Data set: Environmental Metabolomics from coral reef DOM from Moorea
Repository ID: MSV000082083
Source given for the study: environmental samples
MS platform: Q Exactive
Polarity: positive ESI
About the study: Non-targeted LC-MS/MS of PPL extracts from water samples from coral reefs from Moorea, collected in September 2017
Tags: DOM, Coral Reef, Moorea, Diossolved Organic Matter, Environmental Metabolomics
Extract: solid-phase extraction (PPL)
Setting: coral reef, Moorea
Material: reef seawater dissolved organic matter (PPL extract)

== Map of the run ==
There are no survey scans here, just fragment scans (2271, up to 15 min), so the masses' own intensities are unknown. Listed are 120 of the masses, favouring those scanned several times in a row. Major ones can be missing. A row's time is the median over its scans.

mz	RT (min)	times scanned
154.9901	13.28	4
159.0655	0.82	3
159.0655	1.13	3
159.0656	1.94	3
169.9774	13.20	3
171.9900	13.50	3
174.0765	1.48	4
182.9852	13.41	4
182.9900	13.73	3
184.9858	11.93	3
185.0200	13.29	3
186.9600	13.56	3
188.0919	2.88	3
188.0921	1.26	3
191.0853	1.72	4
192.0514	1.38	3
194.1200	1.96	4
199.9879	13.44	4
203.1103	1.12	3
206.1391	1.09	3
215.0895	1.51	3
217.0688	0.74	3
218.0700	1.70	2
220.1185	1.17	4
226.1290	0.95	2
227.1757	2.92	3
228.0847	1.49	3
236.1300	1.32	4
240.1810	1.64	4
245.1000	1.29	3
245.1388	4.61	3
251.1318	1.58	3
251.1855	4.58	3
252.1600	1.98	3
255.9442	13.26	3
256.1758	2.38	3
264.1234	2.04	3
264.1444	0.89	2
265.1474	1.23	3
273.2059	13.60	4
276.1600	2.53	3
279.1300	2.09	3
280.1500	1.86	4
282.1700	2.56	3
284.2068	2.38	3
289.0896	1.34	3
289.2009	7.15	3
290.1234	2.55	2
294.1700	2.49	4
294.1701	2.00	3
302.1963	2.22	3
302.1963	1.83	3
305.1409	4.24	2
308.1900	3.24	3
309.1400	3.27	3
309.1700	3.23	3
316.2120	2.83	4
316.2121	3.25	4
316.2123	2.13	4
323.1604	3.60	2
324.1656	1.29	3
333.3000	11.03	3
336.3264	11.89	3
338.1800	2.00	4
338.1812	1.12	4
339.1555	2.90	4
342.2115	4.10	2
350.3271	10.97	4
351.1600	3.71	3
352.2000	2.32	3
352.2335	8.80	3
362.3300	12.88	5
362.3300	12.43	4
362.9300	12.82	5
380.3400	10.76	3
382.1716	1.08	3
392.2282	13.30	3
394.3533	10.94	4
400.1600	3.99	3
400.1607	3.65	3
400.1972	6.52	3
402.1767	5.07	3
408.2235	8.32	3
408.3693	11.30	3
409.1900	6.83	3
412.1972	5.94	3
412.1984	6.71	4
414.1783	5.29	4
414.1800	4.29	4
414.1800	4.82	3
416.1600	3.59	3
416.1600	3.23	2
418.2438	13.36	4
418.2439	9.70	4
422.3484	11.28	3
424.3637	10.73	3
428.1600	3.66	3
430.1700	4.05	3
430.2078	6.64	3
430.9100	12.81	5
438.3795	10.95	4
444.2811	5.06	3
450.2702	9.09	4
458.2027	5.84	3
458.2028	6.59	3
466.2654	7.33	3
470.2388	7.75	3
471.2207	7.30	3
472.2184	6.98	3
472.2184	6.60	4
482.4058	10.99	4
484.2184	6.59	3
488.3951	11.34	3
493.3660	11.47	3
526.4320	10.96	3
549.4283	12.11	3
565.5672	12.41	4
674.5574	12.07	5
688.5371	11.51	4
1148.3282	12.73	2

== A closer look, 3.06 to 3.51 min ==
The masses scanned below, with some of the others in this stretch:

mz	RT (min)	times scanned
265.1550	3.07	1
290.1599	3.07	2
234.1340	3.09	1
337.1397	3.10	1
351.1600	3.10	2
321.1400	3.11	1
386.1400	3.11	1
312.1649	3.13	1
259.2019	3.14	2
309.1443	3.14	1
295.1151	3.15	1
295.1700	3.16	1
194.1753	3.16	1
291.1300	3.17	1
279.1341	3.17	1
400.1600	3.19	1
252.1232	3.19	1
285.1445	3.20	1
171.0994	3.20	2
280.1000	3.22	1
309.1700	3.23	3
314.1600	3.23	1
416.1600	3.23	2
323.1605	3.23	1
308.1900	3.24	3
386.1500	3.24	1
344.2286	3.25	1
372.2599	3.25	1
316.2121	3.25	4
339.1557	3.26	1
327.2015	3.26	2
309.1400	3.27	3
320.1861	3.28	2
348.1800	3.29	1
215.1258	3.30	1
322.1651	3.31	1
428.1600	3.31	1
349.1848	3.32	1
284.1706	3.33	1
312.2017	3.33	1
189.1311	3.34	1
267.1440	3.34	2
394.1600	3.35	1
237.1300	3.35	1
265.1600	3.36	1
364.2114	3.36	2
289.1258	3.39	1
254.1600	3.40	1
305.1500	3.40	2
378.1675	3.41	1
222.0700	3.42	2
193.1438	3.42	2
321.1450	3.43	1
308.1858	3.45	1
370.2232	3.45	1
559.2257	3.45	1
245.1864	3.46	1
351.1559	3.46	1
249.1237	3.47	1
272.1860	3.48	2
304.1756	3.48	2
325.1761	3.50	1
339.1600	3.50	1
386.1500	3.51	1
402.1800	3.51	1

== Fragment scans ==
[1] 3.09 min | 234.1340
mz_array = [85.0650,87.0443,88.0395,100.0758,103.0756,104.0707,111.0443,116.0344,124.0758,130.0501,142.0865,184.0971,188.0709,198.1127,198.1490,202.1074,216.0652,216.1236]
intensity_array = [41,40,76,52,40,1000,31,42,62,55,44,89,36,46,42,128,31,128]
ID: Tentatively Methyl pantothenate, COC(=O)CCNC(=O)C(O)C(C)(C)CO (C10H19NO5, [M+H]+). Confidence 0.62. Likely class: Carboxylic acids and derivatives.
Annotated peaks: 216.1236 C10H18NO4+ (loss of H2O) | 202.1074 C9H16NO4+ (loss of CH4O) | 198.1127 C10H16NO3+ (loss of 2 H2O) | 184.0971 C9H14NO3+ | 142.0865 C7H12NO2+ (loss of C3H8O3) | 130.0501 C5H8NO3+ | 124.0758 C7H10NO+ | 116.0344 C4H6NO3+ | 104.0707 C4H10NO2+ | 103.0756 C5H11O2+ | 100.0758 C5H10NO+ | 88.0395 C3H6NO2+ | 85.0650 C5H9O+
Ranked candidates for C10H19NO5 [M+H]+: Methyl pantothenate, COC(=O)CCNC(=O)C(O)C(C)(C)CO, p=62% | none of these, p=38%

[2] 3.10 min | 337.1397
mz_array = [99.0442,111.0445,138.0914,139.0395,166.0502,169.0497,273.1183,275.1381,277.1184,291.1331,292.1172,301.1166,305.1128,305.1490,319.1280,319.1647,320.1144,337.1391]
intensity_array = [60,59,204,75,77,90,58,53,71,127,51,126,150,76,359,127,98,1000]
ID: Ion formula C16H21N2O6+; adduct and structure open. Confidence 0.92.
Annotated peaks: 337.1391 C16H21N2O6+ (precursor) | 305.1128 C15H17N2O5+ (loss of CH4O) | 277.1184 C14H17N2O4+ (loss of C2H4O2) | 169.0497 C8H9O4+ | 166.0502 C8H8NO3+ | 139.0395 C7H7O3+ | 138.0914 C8H12NO+ | 111.0445 C6H7O2+ | 99.0442 C5H7O2+

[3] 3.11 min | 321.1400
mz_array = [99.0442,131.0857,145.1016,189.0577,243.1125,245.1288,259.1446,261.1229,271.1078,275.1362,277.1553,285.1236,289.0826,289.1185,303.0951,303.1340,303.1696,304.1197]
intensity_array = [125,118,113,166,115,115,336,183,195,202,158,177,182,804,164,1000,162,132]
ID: Reads as metal adduct ion. Confidence 0.56.

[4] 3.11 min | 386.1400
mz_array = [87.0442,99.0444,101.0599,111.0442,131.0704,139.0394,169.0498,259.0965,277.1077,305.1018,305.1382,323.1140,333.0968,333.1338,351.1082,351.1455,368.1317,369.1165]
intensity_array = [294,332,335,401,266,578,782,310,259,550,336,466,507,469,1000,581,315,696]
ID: Reads as metal adduct ion. Confidence 0.59.

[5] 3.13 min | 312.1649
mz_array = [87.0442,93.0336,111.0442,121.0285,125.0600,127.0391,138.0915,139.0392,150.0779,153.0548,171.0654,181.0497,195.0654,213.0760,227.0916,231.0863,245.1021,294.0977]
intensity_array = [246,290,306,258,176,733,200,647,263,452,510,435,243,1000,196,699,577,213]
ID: Likely formula C12H22O8 ([M+NH4]+, ion C12H26NO8+). Confidence 0.92.
Annotated peaks: 245.1021 C11H17O6+ | 231.0863 C10H15O6+ | 227.0916 C11H15O5+ | 213.0760 C10H13O5+ | 195.0654 C10H11O4+ | 181.0497 C9H9O4+ | 171.0654 C8H11O4+ | 153.0548 C8H9O3+ | 139.0392 C7H7O3+ | 127.0391 C6H7O3+ | 125.0600 C7H9O2+ | 121.0285 C7H5O2+ | 111.0442 C6H7O2+ | 93.0336 C6H5O+ | 87.0442 C4H7O2+

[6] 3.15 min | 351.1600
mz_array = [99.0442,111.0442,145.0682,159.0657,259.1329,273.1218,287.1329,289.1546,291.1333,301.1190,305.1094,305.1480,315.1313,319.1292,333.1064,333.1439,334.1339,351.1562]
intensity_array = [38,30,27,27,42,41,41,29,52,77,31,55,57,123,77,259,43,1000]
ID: Likely calcium adduct ion: CaC16H27N2O4+. Confidence 0.59.

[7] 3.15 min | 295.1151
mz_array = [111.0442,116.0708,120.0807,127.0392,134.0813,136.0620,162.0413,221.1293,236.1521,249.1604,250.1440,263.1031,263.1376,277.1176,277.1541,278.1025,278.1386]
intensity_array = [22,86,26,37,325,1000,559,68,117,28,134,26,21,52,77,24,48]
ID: Likely formula C11H14N6O4 ([M+H]+, ion C11H15N6O4+). Confidence 0.87.
Annotated peaks: 162.0413 C6H4N5O+ | 136.0620 C5H6N5+ | 134.0813 C5H12NO3+ | 116.0708 C5H10NO2+
Ranked candidates for C11H14N6O4 [M+H]+: NC(=O)Nc1ncnc2c1ncn2C1CC(O)C(CO)O1, p=9% | O=C(Nc1ncnc2nc[nH]c12)NC1COC(CO)C1O (in silico), p=3% | none of these, p=88%

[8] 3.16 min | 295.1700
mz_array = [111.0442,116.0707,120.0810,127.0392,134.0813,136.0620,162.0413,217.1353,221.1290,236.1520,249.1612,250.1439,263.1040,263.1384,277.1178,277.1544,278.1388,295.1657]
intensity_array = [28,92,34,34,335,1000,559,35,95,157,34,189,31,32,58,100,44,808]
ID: Small ions: 136.0620 C5H6N5+, 134.0813 C5H12NO3+, 116.0707 C5H10NO2+. No formula scored well. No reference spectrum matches.

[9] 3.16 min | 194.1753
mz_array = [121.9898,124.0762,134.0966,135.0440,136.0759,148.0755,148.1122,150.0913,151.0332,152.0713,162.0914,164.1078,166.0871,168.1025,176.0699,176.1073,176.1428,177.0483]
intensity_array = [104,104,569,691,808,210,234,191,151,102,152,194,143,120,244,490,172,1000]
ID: No formula scored well. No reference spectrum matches.

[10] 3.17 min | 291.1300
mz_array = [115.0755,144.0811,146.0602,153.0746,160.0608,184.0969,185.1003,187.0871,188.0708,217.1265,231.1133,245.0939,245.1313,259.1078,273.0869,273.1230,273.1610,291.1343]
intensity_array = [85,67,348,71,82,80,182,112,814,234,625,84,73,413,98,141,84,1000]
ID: Small ions: 160.0608 C6H10NO4+, 115.0755 C6H11O2+. No formula scored well. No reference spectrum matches.

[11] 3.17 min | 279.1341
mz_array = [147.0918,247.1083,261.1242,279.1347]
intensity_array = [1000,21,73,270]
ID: [M+H]+ of C14H18N2O4, probably alpha-ribazole, Cc1cc2ncn(C3OC(CO)C(O)C3O)c2cc1C. Confidence 0.81. Likely class: Nucleoside and nucleotide analogues.
Annotated peaks: 279.1347 C14H19N2O4+ (precursor) | 261.1242 C14H17N2O3+ (loss of H2O) | 147.0918 C9H11N2+ (*n1cnc2cc(C)c(C)cc21)
Ranked candidates for C14H18N2O4 [M+H]+: alpha-ribazole, Cc1cc2ncn(C3OC(CO)C(O)C3O)c2cc1C, p=81% | none of these, p=19%

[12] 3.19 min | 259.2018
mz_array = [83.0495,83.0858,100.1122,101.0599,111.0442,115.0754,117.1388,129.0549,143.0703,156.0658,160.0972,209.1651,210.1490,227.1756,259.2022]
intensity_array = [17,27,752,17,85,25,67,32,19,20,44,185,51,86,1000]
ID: Likely formula C13H26N2O3 ([M+H]+, ion C13H27N2O3+). Confidence 0.98. Likely class: Fatty Acyls.
Annotated peaks: 259.2022 C13H27N2O3+ (precursor) | 227.1756 C12H23N2O2+ (loss of CH4O) | 210.1490 C12H20NO2+ | 209.1651 C12H21N2O+ | 160.0972 C7H14NO3+ (loss of C6H13N) | 129.0549 C6H9O3+ | 117.1388 C6H17N2+ | 111.0442 C6H7O2+ | 100.1122 C6H14N+
Ranked candidates for C13H26N2O3 [M+H]+: methyl 6-(6-aminohexylamino)-6-oxohexanoate, COC(=O)CCCCC(=O)NCCCCCCN, p=45% | 7-(6-aminohexylamino)-7-oxoheptanoic acid, NCCCCCCNC(=O)CCCCCC(=O)O, p=18% | none of these, p=37%

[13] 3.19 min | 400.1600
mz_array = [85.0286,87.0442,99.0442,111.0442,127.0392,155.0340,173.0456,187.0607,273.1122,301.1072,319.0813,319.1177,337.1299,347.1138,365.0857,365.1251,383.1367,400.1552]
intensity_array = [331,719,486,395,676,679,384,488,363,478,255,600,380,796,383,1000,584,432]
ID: Likely formula C18H22O9 ([M+NH4]+, ion C18H26NO9+). Confidence 0.97.
Annotated peaks: 347.1138 C18H19O7+ (loss of 2 H2O + NH3) | 319.1177 C17H19O6+ | 319.0813 C16H15O7+ | 301.1072 C17H17O5+ | 273.1122 C16H17O4+ | 187.0607 C8H11O5+ | 173.0456 C7H9O5+ | 155.0340 C7H7O4+ | 127.0392 C6H7O3+ | 111.0442 C6H7O2+ | 99.0442 C5H7O2+ | 87.0442 C4H7O2+ | 85.0286 C4H5O2+

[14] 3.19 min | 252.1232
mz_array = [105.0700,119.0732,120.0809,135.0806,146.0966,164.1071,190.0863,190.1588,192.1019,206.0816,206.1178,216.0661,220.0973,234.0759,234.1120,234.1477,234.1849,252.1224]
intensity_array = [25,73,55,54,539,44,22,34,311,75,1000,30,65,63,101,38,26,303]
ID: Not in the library, but it fragments like a known compound (CC(NC(Cc1ccccc1)C(=O)O)C(=O)O) offset by +14.0157 = +CH2. That gives C13H17NO4 ([M+H]+). The formula is firmer than the structure.
Annotated peaks: 252.1224 C13H18NO4+ (precursor) | 206.1178 C12H16NO2+ (loss of CH2O2) | 192.1019 C11H14NO2+ (loss of C2H4O2) | 164.1071 C10H14NO+ (loss of C3H4O3) | 146.0966 C10H12N+ | 120.0809 C8H10N+ | 105.0700 C8H9+

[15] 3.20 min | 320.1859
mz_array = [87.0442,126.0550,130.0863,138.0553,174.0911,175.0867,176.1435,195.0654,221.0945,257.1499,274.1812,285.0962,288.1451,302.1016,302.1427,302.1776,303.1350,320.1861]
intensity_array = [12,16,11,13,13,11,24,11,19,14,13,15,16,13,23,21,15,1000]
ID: Best ion formula, uncertain: C18H26NO4+.

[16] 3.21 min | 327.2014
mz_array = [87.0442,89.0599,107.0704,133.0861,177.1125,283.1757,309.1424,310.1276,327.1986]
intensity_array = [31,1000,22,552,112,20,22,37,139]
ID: [M+H]+ of C14H30O8; a weak lead is heptaethylene glycol, OCCOCCOCCOCCOCCOCCOCCO or something close to it. Confidence 0.69.
Annotated peaks: 327.1986 C14H31O8+ (precursor) | 177.1125 C8H17O4+ | 133.0861 C6H13O3+ | 89.0599 C4H9O2+
Ranked candidates for C14H30O8 [M+H]+: heptaethylene glycol, OCCOCCOCCOCCOCCOCCOCCO, p=14% | none of these, p=86%

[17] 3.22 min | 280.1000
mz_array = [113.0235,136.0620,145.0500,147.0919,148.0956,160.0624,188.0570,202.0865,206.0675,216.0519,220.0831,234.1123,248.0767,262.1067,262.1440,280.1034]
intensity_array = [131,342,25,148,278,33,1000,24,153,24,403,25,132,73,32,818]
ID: Small ions: 136.0620 C5H6N5+, 113.0235 C5H5O3+. No formula scored well. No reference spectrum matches.

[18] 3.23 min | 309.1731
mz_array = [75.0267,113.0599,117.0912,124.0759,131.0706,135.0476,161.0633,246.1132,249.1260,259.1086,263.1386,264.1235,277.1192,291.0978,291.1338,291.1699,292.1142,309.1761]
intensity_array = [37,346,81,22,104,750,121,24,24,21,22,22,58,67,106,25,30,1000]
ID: Formula candidates: C14H29O5S+ 0.58. Top candidate: [M+H]+ of C14H28O5S. If C14H29O5S+: fragments: 161.0633 C7H13O2S+, 135.0476 C5H11O2S+, 131.0706 C6H11O3+, 117.0912 C6H13O2+, 113.0599 C6H9O2+, 75.0267 C3H7S+. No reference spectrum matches.

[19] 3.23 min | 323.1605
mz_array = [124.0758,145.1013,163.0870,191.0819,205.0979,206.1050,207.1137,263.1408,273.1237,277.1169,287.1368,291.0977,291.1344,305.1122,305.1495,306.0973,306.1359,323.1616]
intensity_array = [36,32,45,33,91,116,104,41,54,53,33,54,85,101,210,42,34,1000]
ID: Best ion formula, uncertain: C16H23N2O5+. Confidence 0.88.
Annotated peaks: 323.1616 C16H23N2O5+ (precursor) | 305.1495 C16H21N2O4+ (loss of H2O) | 291.1344 C15H19N2O4+ (loss of CH4O) | 273.1237 C15H17N2O3+ | 207.1137 C11H15N2O2+ | 206.1050 C11H14N2O2+• | 205.0979 C11H13N2O2+ | 191.0819 C10H11N2O2+ | 163.0870 C9H11N2O+ | 145.1013 C11H13+ | 124.0758 C7H10NO+

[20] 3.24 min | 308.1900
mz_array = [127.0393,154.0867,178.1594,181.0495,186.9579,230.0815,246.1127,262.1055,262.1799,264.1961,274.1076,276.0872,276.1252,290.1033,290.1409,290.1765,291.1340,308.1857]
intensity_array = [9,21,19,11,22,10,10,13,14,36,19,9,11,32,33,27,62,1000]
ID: No formula scored well. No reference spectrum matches.

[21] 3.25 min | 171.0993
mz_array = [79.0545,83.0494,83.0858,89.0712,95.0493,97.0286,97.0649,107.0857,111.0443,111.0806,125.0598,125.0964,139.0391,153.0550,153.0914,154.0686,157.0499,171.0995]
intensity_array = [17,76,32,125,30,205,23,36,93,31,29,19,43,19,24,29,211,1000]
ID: Ion formula C7H16NaO3+; adduct and structure open. Another ion of the same compound would help confirm this.

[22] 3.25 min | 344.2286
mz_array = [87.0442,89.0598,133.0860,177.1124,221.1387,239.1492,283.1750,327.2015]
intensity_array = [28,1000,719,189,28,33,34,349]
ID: Comes out with scan 16, and the two masses fit one molecule, C14H30O8, as [M+H]+ there and [M+NH4]+ here. heptaethylene glycol, OCCOCCOCCOCCOCCOCCOCCO; C14H30O8, [M+NH4]+. No standard was run. Confidence 0.96. Likely class: Organooxygen compounds.
Annotated peaks: 327.2015 C14H31O8+ (loss of NH3) | 177.1124 C8H17O4+ (*CCOCCOCCOCCO) | 133.0860 C6H13O3+ (*CCOCCOCCO) | 89.0598 C4H9O2+ (*CCOCCO)
Ranked candidates for C14H30O8 [M+NH4]+: heptaethylene glycol, OCCOCCOCCOCCOCCOCCOCCO, p=96% | none of these, p=4%

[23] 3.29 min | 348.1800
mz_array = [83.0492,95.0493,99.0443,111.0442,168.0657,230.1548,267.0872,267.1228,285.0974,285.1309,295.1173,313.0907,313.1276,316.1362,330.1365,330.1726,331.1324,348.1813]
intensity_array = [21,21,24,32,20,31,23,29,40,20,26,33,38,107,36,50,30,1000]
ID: Small ions: 168.0657 C8H10NO3+, 111.0442 C6H7O2+, 99.0443 C5H7O2+, 95.0493 C6H7O+, 83.0492 C5H7O+. No formula scored well. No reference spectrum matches.

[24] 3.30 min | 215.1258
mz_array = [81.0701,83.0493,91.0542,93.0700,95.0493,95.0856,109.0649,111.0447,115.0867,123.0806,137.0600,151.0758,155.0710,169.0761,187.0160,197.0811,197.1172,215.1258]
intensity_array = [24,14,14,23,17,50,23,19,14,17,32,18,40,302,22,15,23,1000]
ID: Ion formula C9H20NaO4+; adduct and structure open. Another ion of the same compound would help confirm this.

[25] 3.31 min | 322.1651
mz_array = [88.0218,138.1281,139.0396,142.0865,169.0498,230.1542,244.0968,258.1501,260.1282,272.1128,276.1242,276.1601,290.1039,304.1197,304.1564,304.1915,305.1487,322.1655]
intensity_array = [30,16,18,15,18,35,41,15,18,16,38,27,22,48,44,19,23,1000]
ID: Likely formula C17H23NO5 ([M+H]+, ion C17H24NO5+). Confidence 0.86.
Annotated peaks: 322.1655 C17H24NO5+ (precursor) | 276.1601 C16H22NO3+ (loss of CH2O2) | 276.1242 C15H18NO4+ (loss of C2H6O) | 260.1282 C15H18NO3+ (loss of C2H6O2) | 244.0968 C14H14NO3+ | 230.1542 C15H20NO+ (loss of C2H4O4) | 169.0498 C8H9O4+ | 142.0865 C7H12NO2+ | 139.0396 C7H7O3+ | 138.1281 C9H16N+

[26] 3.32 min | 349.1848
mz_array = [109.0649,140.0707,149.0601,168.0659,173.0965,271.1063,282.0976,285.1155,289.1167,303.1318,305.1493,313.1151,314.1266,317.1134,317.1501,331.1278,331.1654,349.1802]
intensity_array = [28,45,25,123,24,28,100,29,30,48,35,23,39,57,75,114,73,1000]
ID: Elutes with scan 22, and together they fit one molecule, C14H30O8, as [M+NH4]+ there and [M+Na]+ here. Going by this scan only: Small ions: 168.0659 C8H10NO3+, 140.0707 C7H10NO2+, 109.0649 C7H9O+. No formula scored well. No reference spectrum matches.

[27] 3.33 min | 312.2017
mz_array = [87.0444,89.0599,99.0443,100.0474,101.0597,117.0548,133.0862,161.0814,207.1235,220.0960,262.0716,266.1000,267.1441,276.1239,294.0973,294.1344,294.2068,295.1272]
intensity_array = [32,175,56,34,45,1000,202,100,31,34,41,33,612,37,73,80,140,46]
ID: Likely formula C13H26O7 ([M+NH4]+, ion C13H30NO7+). Confidence 0.76.
Annotated peaks: 267.1441 C11H23O7+ (loss of C2H7N) | 161.0814 C7H13O4+ | 133.0862 C6H13O3+ | 117.0548 C5H9O3+ | 101.0597 C5H9O2+ | 99.0443 C5H7O2+ | 89.0599 C4H9O2+

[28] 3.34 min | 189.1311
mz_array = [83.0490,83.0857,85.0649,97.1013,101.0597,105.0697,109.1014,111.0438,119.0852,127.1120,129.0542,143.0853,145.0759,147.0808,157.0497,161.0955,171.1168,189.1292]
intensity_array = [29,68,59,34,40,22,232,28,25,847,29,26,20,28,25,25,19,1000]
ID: Formula candidates: C10H21OS+ 0.85. Top candidate: [M+H]+ of C10H20OS. If C10H21OS+: peaks explained: 127.1120 C8H15O+, 109.1014 C8H13+, 97.1013 C7H13+, 85.0649 C5H9O+, 83.0857 C6H11+. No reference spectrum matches.

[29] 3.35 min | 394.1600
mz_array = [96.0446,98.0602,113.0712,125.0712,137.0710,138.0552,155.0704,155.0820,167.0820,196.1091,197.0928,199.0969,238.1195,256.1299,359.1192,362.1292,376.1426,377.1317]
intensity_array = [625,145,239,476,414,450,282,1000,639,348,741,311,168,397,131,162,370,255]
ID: Best ion formula, uncertain: C18H24N3O7+. Confidence 0.60.
Annotated peaks: 256.1299 C11H18N3O4+ | 238.1195 C11H16N3O3+ | 199.0969 C10H15O4+ | 197.0928 C9H13N2O3+ | 196.1091 C9H14N3O2+ | 167.0820 C8H11N2O2+ | 155.0820 C7H11N2O2+ | 155.0704 C8H11O3+ | 138.0552 C7H8NO2+ | 137.0710 C7H9N2O+ | 125.0712 C6H9N2O+ | 113.0712 C5H9N2O+ | 98.0602 C5H8NO+ | 96.0446 C5H6NO+

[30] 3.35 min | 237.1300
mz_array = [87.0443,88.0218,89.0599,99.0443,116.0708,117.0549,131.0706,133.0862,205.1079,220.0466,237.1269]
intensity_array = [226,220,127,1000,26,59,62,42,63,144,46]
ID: No formula scored well. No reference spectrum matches.

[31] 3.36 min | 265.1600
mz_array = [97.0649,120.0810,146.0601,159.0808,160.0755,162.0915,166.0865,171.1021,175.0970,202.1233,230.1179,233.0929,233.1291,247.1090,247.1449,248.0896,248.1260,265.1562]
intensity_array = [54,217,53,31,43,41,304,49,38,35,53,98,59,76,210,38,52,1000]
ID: No formula scored well. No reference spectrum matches.

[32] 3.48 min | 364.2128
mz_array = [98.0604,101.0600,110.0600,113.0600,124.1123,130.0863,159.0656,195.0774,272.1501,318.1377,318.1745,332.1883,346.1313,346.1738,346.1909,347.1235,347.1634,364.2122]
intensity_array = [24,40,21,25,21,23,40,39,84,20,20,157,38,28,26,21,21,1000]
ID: Best ion formula, uncertain: C20H30NO5+. A better scan would help confirm this.

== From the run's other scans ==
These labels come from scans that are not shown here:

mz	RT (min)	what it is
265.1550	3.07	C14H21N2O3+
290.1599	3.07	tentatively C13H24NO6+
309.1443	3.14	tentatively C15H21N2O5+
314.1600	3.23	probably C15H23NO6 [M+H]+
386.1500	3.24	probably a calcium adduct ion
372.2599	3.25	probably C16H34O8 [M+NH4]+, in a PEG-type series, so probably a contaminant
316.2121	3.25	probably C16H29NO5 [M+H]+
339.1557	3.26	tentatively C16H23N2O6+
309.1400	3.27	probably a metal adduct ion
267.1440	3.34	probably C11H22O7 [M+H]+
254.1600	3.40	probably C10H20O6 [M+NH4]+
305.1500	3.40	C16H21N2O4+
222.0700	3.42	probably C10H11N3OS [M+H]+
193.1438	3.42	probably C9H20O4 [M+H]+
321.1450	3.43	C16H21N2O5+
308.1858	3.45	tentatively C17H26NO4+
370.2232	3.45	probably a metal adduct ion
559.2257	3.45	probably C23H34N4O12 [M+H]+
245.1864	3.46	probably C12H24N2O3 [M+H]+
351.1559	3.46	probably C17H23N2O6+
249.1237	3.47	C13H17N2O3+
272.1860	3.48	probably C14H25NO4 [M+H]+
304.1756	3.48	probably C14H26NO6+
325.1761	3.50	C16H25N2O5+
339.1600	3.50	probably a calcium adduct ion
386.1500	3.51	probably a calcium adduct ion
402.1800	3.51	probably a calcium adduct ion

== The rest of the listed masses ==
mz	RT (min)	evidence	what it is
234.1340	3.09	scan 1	tentatively Methyl pantothenate, C10H19NO5 [M+H]+
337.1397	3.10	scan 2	C16H21N2O6+
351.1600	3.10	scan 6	probably a calcium adduct ion
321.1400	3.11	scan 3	probably a metal adduct ion
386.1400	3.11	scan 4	probably a metal adduct ion
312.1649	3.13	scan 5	probably C12H22O8 [M+NH4]+
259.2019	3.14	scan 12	probably C13H26N2O3 [M+H]+
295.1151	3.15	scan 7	probably C11H14N6O4 [M+H]+
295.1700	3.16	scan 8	unassigned
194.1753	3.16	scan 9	unassigned
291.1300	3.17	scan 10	unassigned
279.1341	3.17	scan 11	likely alpha-ribazole, C14H18N2O4 [M+H]+
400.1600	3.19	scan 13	probably C18H22O9 [M+NH4]+
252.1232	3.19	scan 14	probably C13H17NO4 [M+H]+
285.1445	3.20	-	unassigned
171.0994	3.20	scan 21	probably C7H16NaO3+
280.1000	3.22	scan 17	unassigned
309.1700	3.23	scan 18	unassigned
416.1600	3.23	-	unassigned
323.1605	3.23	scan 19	tentatively C16H23N2O5+
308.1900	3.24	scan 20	unassigned
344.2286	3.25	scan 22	heptaethylene glycol, C14H30O8 [M+NH4]+, usually a lab contaminant
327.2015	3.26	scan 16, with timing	probably [M+H]+ of the molecule that gives 344.2286 (heptaethylene glycol), usually a lab contaminant
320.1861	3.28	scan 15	tentatively C18H26NO4+
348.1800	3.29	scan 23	unassigned
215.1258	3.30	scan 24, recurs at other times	probably C9H20NaO4+ (perhaps background, or a peak's tail)
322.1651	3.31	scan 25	probably C17H23NO5 [M+H]+
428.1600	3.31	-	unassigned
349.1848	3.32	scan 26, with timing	probably [M+Na]+ of the molecule that gives 344.2286 (heptaethylene glycol), usually a lab contaminant
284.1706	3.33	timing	probably [M+NH4]+ of the molecule that gives 267.1440 (C11H22O7)
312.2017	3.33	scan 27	probably C13H26O7 [M+NH4]+, in a PEG-type series, so probably a contaminant
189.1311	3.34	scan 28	unassigned
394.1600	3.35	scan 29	tentatively C18H24N3O7+
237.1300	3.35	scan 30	unassigned
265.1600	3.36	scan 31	unassigned
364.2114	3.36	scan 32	tentatively C20H30NO5+
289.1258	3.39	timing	probably [M+Na]+ of the molecule that gives 267.1440 (C11H22O7)
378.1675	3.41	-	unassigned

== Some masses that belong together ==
- At 3.25 min, 3 masses probably come from one molecule, heptaethylene glycol (C14H30O8), usually a lab contaminant: 344.2286 [M+NH4]+, 327.2015 [M+H]+ and 349.1848 [M+Na]+.
- At 3.34 min, 3 masses probably come from one molecule, C11H22O7: 267.1440 [M+H]+, 289.1258 [M+Na]+ and 284.1706 [M+NH4]+.